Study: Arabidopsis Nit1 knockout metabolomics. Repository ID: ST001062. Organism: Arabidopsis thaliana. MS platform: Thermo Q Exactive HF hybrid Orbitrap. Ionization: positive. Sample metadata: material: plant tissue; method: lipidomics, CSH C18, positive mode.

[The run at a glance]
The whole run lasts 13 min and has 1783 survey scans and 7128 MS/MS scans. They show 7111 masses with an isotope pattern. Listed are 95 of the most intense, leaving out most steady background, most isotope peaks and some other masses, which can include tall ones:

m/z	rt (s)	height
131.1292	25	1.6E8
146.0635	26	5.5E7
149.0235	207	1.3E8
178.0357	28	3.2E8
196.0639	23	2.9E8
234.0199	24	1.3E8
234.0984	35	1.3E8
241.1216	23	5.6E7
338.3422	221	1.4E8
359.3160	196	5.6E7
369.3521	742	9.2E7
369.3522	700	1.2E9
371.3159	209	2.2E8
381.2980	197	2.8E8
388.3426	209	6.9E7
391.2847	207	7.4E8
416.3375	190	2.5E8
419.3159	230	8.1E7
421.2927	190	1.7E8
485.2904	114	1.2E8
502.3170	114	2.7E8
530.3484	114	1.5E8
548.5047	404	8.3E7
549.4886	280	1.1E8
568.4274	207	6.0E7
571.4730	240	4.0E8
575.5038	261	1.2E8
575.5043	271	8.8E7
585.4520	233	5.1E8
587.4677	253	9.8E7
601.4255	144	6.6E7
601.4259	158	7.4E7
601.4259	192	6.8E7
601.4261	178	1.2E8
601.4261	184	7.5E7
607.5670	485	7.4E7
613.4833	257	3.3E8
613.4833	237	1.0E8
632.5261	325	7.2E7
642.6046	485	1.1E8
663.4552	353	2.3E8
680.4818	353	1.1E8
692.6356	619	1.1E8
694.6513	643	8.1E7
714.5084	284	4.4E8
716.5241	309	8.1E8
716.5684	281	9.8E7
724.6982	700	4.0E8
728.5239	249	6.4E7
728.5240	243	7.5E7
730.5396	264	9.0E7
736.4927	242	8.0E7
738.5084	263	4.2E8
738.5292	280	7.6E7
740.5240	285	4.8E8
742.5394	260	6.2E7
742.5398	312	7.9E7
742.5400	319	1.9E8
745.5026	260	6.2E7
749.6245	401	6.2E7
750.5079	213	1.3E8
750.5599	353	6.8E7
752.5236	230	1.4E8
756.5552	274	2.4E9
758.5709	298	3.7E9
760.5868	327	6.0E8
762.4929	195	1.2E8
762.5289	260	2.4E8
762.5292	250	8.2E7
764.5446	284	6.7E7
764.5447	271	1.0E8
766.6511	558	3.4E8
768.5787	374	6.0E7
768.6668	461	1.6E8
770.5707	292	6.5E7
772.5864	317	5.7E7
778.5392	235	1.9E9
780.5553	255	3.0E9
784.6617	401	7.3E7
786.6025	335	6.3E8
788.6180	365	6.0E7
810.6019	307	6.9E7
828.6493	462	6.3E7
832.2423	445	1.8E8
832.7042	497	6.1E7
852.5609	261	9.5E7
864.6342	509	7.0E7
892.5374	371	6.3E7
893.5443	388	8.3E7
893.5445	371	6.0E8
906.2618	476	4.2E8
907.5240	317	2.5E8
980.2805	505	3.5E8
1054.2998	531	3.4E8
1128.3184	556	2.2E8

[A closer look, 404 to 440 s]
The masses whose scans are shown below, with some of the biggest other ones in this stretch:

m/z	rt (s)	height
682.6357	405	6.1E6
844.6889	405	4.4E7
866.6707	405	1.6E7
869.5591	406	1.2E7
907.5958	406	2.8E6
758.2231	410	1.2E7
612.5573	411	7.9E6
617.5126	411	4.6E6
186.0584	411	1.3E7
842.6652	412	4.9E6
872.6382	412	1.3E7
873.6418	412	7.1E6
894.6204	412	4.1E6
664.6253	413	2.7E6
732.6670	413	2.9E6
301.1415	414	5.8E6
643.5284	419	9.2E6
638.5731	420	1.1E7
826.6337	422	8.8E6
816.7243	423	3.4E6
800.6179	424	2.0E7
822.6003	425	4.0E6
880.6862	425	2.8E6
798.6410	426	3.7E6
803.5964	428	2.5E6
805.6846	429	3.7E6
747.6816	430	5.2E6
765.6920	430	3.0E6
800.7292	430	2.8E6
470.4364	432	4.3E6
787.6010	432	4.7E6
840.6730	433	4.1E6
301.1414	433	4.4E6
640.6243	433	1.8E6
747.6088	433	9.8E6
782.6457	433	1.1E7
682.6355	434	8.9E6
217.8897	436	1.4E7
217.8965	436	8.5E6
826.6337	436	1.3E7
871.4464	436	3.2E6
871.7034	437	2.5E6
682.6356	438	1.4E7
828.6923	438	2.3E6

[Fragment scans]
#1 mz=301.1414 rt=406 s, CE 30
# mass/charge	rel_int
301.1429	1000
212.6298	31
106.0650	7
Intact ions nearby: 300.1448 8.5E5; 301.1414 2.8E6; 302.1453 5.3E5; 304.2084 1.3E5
Ion formula C16H22NaO4+; adduct and structure open. Another ion of the same compound would help confirm this.

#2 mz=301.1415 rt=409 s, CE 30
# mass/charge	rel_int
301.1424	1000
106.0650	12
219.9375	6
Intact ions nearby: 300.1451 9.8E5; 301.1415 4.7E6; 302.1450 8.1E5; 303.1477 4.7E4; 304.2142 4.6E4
Ion formula probably C16H22NaO4+. This scan alone may not settle the call.

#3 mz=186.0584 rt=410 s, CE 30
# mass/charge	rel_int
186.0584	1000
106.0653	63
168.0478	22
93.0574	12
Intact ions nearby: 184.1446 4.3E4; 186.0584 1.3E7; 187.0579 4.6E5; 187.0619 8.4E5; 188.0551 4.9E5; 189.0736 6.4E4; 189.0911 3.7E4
Ion formula probably C8H12NO2S+. This spectrum alone may not be enough to confirm it.
Peak assignments: 186.0584 C8H12NO2S+ (precursor); 168.0478 C8H10NOS+ (loss of H2O); 106.0653 C7H8N+ (loss of CH4O2S); 93.0574 C6H7N+•

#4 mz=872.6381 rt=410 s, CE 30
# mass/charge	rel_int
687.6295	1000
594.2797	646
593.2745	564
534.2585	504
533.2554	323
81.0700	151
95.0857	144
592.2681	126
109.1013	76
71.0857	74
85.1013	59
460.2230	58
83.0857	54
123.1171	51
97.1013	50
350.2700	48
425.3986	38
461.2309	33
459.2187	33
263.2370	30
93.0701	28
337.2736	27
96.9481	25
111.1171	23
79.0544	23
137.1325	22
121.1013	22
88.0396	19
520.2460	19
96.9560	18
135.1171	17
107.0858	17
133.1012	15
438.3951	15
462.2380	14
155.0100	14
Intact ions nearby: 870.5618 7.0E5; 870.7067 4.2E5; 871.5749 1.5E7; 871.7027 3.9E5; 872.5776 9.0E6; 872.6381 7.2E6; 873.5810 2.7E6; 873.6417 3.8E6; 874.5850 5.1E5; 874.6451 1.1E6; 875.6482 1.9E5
Ion formula probably C48H91NO10P+. Likely class: Glycerophospholipids. The spectrum may be mixed.
Peak assignments: 687.6295 C45H83O4+ (loss of C3H8NO6P); 534.2585 C25H43O10P+•; 350.2700 C21H36NO3+; 123.1171 C9H15+; 109.1013 C8H13+; 97.1013 C7H13+; 95.0857 C7H11+; 85.1013 C6H13+; 83.0857 C6H11+; 81.0700 C6H9+; 71.0857 C5H11+

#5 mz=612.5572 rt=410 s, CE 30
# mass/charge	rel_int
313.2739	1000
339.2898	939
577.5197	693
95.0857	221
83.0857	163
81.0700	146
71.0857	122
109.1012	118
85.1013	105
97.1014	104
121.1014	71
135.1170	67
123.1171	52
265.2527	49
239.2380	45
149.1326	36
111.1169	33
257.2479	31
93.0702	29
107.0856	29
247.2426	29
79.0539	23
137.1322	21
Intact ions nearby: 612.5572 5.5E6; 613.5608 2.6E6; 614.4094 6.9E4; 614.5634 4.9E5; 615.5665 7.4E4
DG 16:0_18:1, C37H70O5, [M+NH4]+; diacylglycerol by its class-specific fragments.
Peak assignments: 577.5197 C37H69O4+ (loss of H2O + NH3); 339.2898 C21H39O3+; 313.2739 C19H37O3+; 265.2527 C18H33O+; 239.2380 C16H31O+; 135.1170 C10H15+; 123.1171 C9H15+; 121.1014 C9H13+; 109.1012 C8H13+; 97.1014 C7H13+; 95.0857 C7H11+; 85.1013 C6H13+; 83.0857 C6H11+; 81.0700 C6H9+; 71.0857 C5H11+

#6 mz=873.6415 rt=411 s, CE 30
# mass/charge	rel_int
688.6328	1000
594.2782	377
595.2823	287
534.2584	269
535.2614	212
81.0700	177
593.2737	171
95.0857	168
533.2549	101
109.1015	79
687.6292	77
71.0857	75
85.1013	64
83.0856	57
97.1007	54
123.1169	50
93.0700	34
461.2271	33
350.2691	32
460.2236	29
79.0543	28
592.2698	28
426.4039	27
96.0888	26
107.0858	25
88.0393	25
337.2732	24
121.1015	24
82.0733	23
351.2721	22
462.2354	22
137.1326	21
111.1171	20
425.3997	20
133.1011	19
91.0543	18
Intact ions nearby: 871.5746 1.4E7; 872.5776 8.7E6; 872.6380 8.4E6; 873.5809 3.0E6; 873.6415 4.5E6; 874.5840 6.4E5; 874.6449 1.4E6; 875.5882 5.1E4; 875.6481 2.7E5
Ion formula probably C48H91NO10P+. The selected precursor is its M+1 isotope peak.

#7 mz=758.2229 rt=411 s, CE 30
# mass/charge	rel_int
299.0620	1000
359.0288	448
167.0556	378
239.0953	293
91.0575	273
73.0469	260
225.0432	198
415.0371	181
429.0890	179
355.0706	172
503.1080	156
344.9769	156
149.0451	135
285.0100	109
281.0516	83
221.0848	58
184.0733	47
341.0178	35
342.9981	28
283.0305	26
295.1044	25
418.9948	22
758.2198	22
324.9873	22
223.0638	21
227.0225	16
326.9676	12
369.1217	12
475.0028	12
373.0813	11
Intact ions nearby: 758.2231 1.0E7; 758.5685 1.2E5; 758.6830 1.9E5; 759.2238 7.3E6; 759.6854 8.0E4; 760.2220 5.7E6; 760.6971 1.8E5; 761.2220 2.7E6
Reads as siloxane background ion.

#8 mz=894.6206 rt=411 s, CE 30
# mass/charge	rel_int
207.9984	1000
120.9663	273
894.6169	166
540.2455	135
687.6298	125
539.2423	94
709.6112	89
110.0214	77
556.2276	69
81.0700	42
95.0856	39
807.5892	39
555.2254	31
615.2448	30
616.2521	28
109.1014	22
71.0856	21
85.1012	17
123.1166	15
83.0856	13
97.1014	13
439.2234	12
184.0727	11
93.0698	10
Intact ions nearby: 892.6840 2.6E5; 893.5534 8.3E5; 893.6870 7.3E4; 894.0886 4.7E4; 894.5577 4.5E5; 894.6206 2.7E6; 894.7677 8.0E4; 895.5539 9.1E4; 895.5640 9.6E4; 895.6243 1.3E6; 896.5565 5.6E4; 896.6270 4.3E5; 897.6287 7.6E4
Likely formula C48H90NO10P ([M+Na]+, ion C48H90NNaO10P+).
Peak assignments: 894.6169 C48H90NNaO10P+ (precursor); 687.6298 C45H83O4+; 556.2276 C24H40NNaO10P+; 540.2455 C25H42NaO9P+•; 207.9984 C3H8NNaO6P+; 110.0214 C3H5NNaO2+; 81.0700 C6H9+

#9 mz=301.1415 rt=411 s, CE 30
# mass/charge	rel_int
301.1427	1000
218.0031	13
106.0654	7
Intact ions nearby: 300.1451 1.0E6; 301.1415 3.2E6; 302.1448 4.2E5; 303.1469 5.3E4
Ion formula probably C16H22NaO4+. This scan alone may not settle the call.

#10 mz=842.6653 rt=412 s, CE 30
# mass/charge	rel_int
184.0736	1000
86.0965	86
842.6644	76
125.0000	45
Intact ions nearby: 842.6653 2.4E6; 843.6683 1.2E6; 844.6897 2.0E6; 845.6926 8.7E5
Likely formula C48H92NO8P ([M+H]+, ion C48H93NO8P+).
Peak assignments: 842.6644 C48H93NO8P+ (precursor); 184.0736 C5H15NO4P+; 125.0000 C2H6O4P+; 86.0965 C5H12N+

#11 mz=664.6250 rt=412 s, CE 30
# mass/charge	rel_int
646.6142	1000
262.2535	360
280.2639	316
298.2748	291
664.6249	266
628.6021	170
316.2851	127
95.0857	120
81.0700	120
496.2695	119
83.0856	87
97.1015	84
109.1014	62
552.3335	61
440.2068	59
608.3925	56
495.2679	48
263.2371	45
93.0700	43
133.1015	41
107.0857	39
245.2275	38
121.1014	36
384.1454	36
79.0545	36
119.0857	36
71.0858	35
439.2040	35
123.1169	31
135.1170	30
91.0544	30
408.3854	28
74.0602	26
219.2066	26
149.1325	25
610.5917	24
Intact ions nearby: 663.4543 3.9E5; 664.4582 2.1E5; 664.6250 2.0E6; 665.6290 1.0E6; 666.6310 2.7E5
Ion formula C42H82NO4+; adduct and structure open.
Peak assignments: 664.6249 C42H82NO4+ (precursor); 646.6142 C42H80NO3+ (loss of H2O); 628.6021 C42H78NO2+ (loss of 2 H2O); 316.2851 C18H38NO3+; 298.2748 C18H36NO2+; 280.2639 C18H34NO+; 263.2371 C18H31O+; 262.2535 C18H32N+; 133.1015 C10H13+; 109.1014 C8H13+; 97.1015 C7H13+; 95.0857 C7H11+; 93.0700 C7H9+; 83.0856 C6H11+; 81.0700 C6H9+

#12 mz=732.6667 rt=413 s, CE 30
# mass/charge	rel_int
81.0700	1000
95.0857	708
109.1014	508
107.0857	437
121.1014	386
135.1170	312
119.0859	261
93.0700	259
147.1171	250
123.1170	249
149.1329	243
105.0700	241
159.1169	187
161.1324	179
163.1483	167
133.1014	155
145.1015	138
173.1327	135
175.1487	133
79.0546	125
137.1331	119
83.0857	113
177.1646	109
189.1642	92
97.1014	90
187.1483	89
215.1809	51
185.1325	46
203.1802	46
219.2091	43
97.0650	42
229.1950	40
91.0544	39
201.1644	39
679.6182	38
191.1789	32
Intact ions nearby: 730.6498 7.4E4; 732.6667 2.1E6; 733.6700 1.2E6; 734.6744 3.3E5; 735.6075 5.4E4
Likely formula C50H82O2 ([M+NH4]+, ion C50H86NO2+).
Peak assignments: 203.1802 C15H23+; 189.1642 C14H21+; 187.1483 C14H19+; 185.1325 C14H17+; 177.1646 C13H21+; 175.1487 C13H19+; 173.1327 C13H17+; 163.1483 C12H19+; 161.1324 C12H17+; 159.1169 C12H15+; 149.1329 C11H17+; 147.1171 C11H15+; 145.1015 C11H13+; 137.1331 C10H17+; 135.1170 C10H15+; 133.1014 C10H13+; 123.1170 C9H15+; 121.1014 C9H13+; 119.0859 C9H11+; 109.1014 C8H13+; 107.0857 C8H11+; 105.0700 C8H9+; 97.1014 C7H13+; 97.0650 C6H9O+; 95.0857 C7H11+; 93.0700 C7H9+; 83.0857 C6H11+; 81.0700 C6H9+; 79.0546 C6H7+

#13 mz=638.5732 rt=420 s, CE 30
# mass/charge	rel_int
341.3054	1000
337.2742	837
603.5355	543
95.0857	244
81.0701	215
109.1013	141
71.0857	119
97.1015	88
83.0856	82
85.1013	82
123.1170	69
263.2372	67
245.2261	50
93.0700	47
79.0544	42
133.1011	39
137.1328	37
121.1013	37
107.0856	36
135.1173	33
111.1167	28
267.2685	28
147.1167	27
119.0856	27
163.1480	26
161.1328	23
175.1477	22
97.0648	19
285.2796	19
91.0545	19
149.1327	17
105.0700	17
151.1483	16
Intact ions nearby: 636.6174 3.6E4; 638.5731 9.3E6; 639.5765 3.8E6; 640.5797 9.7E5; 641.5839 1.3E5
DG 18:0_18:2, C39H72O5, [M+NH4]+; diacylglycerol by its class-specific fragments.
Peak assignments: 603.5355 C39H71O4+ (loss of H2O + NH3); 341.3054 C21H41O3+; 337.2742 C21H37O3+; 263.2372 C18H31O+; 245.2261 C18H29+; 123.1170 C9H15+; 109.1013 C8H13+; 97.1015 C7H13+; 95.0857 C7H11+; 93.0700 C7H9+; 85.1013 C6H13+; 83.0856 C6H11+; 81.0701 C6H9+; 79.0544 C6H7+; 71.0857 C5H11+

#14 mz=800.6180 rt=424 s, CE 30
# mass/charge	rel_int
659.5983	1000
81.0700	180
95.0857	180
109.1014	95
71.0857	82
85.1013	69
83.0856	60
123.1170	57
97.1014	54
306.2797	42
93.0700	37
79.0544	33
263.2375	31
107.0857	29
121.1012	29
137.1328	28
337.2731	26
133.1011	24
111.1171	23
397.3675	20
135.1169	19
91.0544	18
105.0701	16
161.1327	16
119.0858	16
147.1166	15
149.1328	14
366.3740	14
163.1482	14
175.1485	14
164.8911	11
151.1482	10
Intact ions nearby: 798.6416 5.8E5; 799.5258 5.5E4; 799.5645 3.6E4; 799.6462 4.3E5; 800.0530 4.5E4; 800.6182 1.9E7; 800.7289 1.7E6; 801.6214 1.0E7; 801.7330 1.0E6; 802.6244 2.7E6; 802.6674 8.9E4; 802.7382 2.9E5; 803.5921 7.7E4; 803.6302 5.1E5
PE 40:2, C45H86NO8P, [M+H]+; phosphatidylethanolamine by its class-specific fragments. Only the total of carbons and double bonds is known.
Peak assignments: 659.5983 C43H79O4+ (loss of C2H8NO4P); 306.2797 C20H36NO+; 123.1170 C9H15+; 109.1014 C8H13+; 97.1014 C7H13+; 95.0857 C7H11+; 85.1013 C6H13+; 83.0856 C6H11+; 81.0700 C6H9+; 71.0857 C5H11+

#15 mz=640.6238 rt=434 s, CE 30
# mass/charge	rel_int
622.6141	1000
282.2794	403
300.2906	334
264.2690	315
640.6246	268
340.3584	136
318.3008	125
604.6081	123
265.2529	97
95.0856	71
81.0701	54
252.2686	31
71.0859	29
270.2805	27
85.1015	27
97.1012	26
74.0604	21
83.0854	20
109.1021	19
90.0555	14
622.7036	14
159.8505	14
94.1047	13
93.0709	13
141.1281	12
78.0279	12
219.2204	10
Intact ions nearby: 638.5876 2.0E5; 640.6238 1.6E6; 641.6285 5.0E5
Probably Cer 40:0;O3, C40H81NO4, as [M+H]+.
Peak assignments: 640.6246 C40H82NO4+ (precursor); 622.6141 C40H80NO3+ (loss of H2O); 340.3584 C22H46NO+; 318.3008 C18H40NO3+; 300.2906 C18H38NO2+; 282.2794 C18H36NO+; 265.2529 C18H33O+; 264.2690 C18H34N+; 95.0856 C7H11+; 81.0701 C6H9+

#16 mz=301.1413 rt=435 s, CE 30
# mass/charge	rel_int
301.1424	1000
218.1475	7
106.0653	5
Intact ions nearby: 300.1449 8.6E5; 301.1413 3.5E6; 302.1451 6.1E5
Ion formula C16H22NaO4+; adduct and structure open. Another ion of the same compound would help confirm this.

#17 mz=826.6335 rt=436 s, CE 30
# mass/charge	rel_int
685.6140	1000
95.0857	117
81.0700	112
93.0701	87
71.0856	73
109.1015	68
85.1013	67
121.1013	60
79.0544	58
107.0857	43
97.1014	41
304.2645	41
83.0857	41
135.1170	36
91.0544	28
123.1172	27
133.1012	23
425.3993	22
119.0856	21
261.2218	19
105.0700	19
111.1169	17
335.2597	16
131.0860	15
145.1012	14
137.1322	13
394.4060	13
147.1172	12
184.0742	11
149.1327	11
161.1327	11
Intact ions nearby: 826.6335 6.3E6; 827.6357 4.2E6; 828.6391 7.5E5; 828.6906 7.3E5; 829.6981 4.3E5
[M+H]+ of PE 42:3, C47H88NO8P (rule-based lipid annotation).
Peak assignments: 685.6140 C45H81O4+ (loss of C2H8NO4P); 304.2645 C20H34NO+; 121.1013 C9H13+; 109.1015 C8H13+; 107.0857 C8H11+; 97.1014 C7H13+; 95.0857 C7H11+; 93.0701 C7H9+; 85.1013 C6H13+; 83.0857 C6H11+; 81.0700 C6H9+; 79.0544 C6H7+; 71.0856 C5H11+

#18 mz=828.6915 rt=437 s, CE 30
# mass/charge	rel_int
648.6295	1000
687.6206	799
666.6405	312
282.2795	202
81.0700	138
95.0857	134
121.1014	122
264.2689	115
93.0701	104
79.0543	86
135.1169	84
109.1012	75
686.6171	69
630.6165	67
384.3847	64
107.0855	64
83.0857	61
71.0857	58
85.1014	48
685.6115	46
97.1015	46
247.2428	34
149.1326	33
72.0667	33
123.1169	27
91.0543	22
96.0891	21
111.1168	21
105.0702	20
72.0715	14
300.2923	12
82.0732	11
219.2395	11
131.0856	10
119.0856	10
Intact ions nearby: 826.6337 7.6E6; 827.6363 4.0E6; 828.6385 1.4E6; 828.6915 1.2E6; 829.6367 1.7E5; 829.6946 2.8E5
[M+H]+ of HexCer 42:1;O3, C48H93NO9.
Peak assignments: 666.6405 C42H84NO4+ (loss of C6H10O5); 648.6295 C42H82NO3+ (loss of C6H12O6); 384.3847 C24H50NO2+; 282.2795 C18H36NO+; 264.2689 C18H34N+; 135.1169 C10H15+; 121.1014 C9H13+; 109.1012 C8H13+; 107.0855 C8H11+; 97.1015 C7H13+; 95.0857 C7H11+; 93.0701 C7H9+; 85.1014 C6H13+; 83.0857 C6H11+; 81.0700 C6H9+; 79.0543 C6H7+; 71.0857 C5H11+

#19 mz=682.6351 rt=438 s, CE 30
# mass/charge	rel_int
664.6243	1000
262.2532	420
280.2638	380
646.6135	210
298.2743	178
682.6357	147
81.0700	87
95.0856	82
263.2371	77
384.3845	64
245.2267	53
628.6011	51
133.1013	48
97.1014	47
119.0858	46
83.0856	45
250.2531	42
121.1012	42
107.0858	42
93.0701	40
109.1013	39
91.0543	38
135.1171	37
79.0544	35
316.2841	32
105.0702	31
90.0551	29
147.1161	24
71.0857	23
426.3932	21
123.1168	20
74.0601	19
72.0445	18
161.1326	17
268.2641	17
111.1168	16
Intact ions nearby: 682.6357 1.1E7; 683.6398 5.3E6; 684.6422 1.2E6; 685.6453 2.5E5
Likely formula C42H83NO5 ([M+H]+, ion C42H84NO5+). Likely class: Sphingolipids.
Peak assignments: 682.6357 C42H84NO5+ (precursor); 664.6243 C42H82NO4+ (loss of H2O); 646.6135 C42H80NO3+ (loss of 2 H2O); 384.3845 C24H50NO2+; 298.2743 C18H36NO2+; 280.2638 C18H34NO+; 263.2371 C18H31O+; 262.2532 C18H32N+; 250.2531 C17H32N+; 245.2267 C18H29+; 133.1013 C10H13+; 121.1012 C9H13+; 119.0858 C9H11+; 107.0858 C8H11+; 97.1014 C7H13+; 95.0856 C7H11+; 83.0856 C6H11+; 81.0700 C6H9+

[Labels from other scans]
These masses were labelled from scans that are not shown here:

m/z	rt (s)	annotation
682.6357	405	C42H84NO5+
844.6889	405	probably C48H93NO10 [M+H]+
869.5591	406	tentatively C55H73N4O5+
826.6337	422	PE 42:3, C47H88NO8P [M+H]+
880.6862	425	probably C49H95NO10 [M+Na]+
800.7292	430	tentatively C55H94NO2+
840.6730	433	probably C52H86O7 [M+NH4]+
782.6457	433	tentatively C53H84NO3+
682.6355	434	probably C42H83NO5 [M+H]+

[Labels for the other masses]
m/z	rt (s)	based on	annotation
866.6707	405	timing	probably [M+Na]+ of the molecule that gives 844.6889 (C48H93NO10)
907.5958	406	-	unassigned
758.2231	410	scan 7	probably a siloxane background ion
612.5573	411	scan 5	DG 16:0_18:1, C37H70O5 [M+NH4]+
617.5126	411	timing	probably [M+Na]+ of the molecule that gives 612.5573 (DG 16:0_18:1)
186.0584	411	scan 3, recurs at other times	tentatively C8H12NO2S+ (perhaps background, or a peak's tail)
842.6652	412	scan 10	probably C48H92NO8P [M+H]+
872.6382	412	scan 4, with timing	probably [M+H]+ of the molecule that gives 894.6204 (C48H90NO10P)
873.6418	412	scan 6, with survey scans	probably an isotope peak of 872.6382
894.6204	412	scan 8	probably C48H90NO10P [M+Na]+
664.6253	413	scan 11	C42H82NO4+
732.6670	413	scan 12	probably C50H82O2 [M+NH4]+
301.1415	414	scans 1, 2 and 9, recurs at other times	probably C16H22NaO4+ (perhaps background, or a peak's tail)
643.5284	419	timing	probably [M+Na]+ of the molecule that gives 638.5731 (DG 18:0_18:2)
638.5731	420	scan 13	DG 18:0_18:2, C39H72O5 [M+NH4]+
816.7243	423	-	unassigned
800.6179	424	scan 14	PE 40:2, C45H86NO8P [M+H]+
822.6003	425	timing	probably [M+Na]+ of the molecule that gives 800.6179 (PE 40:2)
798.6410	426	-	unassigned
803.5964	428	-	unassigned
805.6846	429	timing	probably [M+Na]+ of the molecule that gives 800.7292 (tentatively C55H90O2)
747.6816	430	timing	probably [M+H-2H2O]+ of the molecule that gives 800.7292 (tentatively C55H90O2)
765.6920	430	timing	probably [M+H-H2O]+ of the molecule that gives 800.7292 (tentatively C55H90O2)
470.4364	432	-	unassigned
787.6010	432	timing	probably [M+Na]+ of the molecule that gives 782.6457 (tentatively C53H80O3)
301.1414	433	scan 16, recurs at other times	probably C16H22NaO4+ (perhaps background, or a peak's tail)
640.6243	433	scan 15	likely Cer 40:0;O3, C40H81NO4 [M+H]+
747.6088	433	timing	probably [M+H-H2O]+ of the molecule that gives 782.6457 (tentatively C53H80O3)
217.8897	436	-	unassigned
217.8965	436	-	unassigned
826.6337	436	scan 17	PE 42:3, C47H88NO8P [M+H]+
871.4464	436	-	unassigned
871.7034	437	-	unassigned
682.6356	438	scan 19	probably C42H83NO5 [M+H]+
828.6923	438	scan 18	HexCer 42:1;O3, C48H93NO9 [M+H]+

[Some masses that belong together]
- At 405 s, 2 masses probably come from one molecule, C48H93NO10: 844.6889 [M+H]+ and 866.6707 [M+Na]+.
- At 411 s, 2 masses probably come from one molecule, DG 16:0_18:1 (C37H70O5): 612.5573 [M+NH4]+ and 617.5126 [M+Na]+.
- At 412 s, 2 masses probably come from one molecule, C48H90NO10P: 894.6204 [M+Na]+ and 872.6382 [M+H]+.
- At 420 s, 2 masses probably come from one molecule, DG 18:0_18:2 (C39H72O5): 638.5731 [M+NH4]+ and 643.5284 [M+Na]+.
- At 424 s, 2 masses probably come from one molecule, PE 40:2 (C45H86NO8P): 800.6179 [M+H]+ and 822.6003 [M+Na]+.
- At 430 s, 4 masses probably come from one molecule, C55H90O2: 800.7292 [M+NH4]+, 805.6846 [M+Na]+, 765.6920 [M+H-H2O]+ and 747.6816 [M+H-2H2O]+.
- At 433 s, 3 masses probably come from one molecule, C53H80O3: 782.6457 [M+NH4]+, 787.6010 [M+Na]+ and 747.6088 [M+H-H2O]+.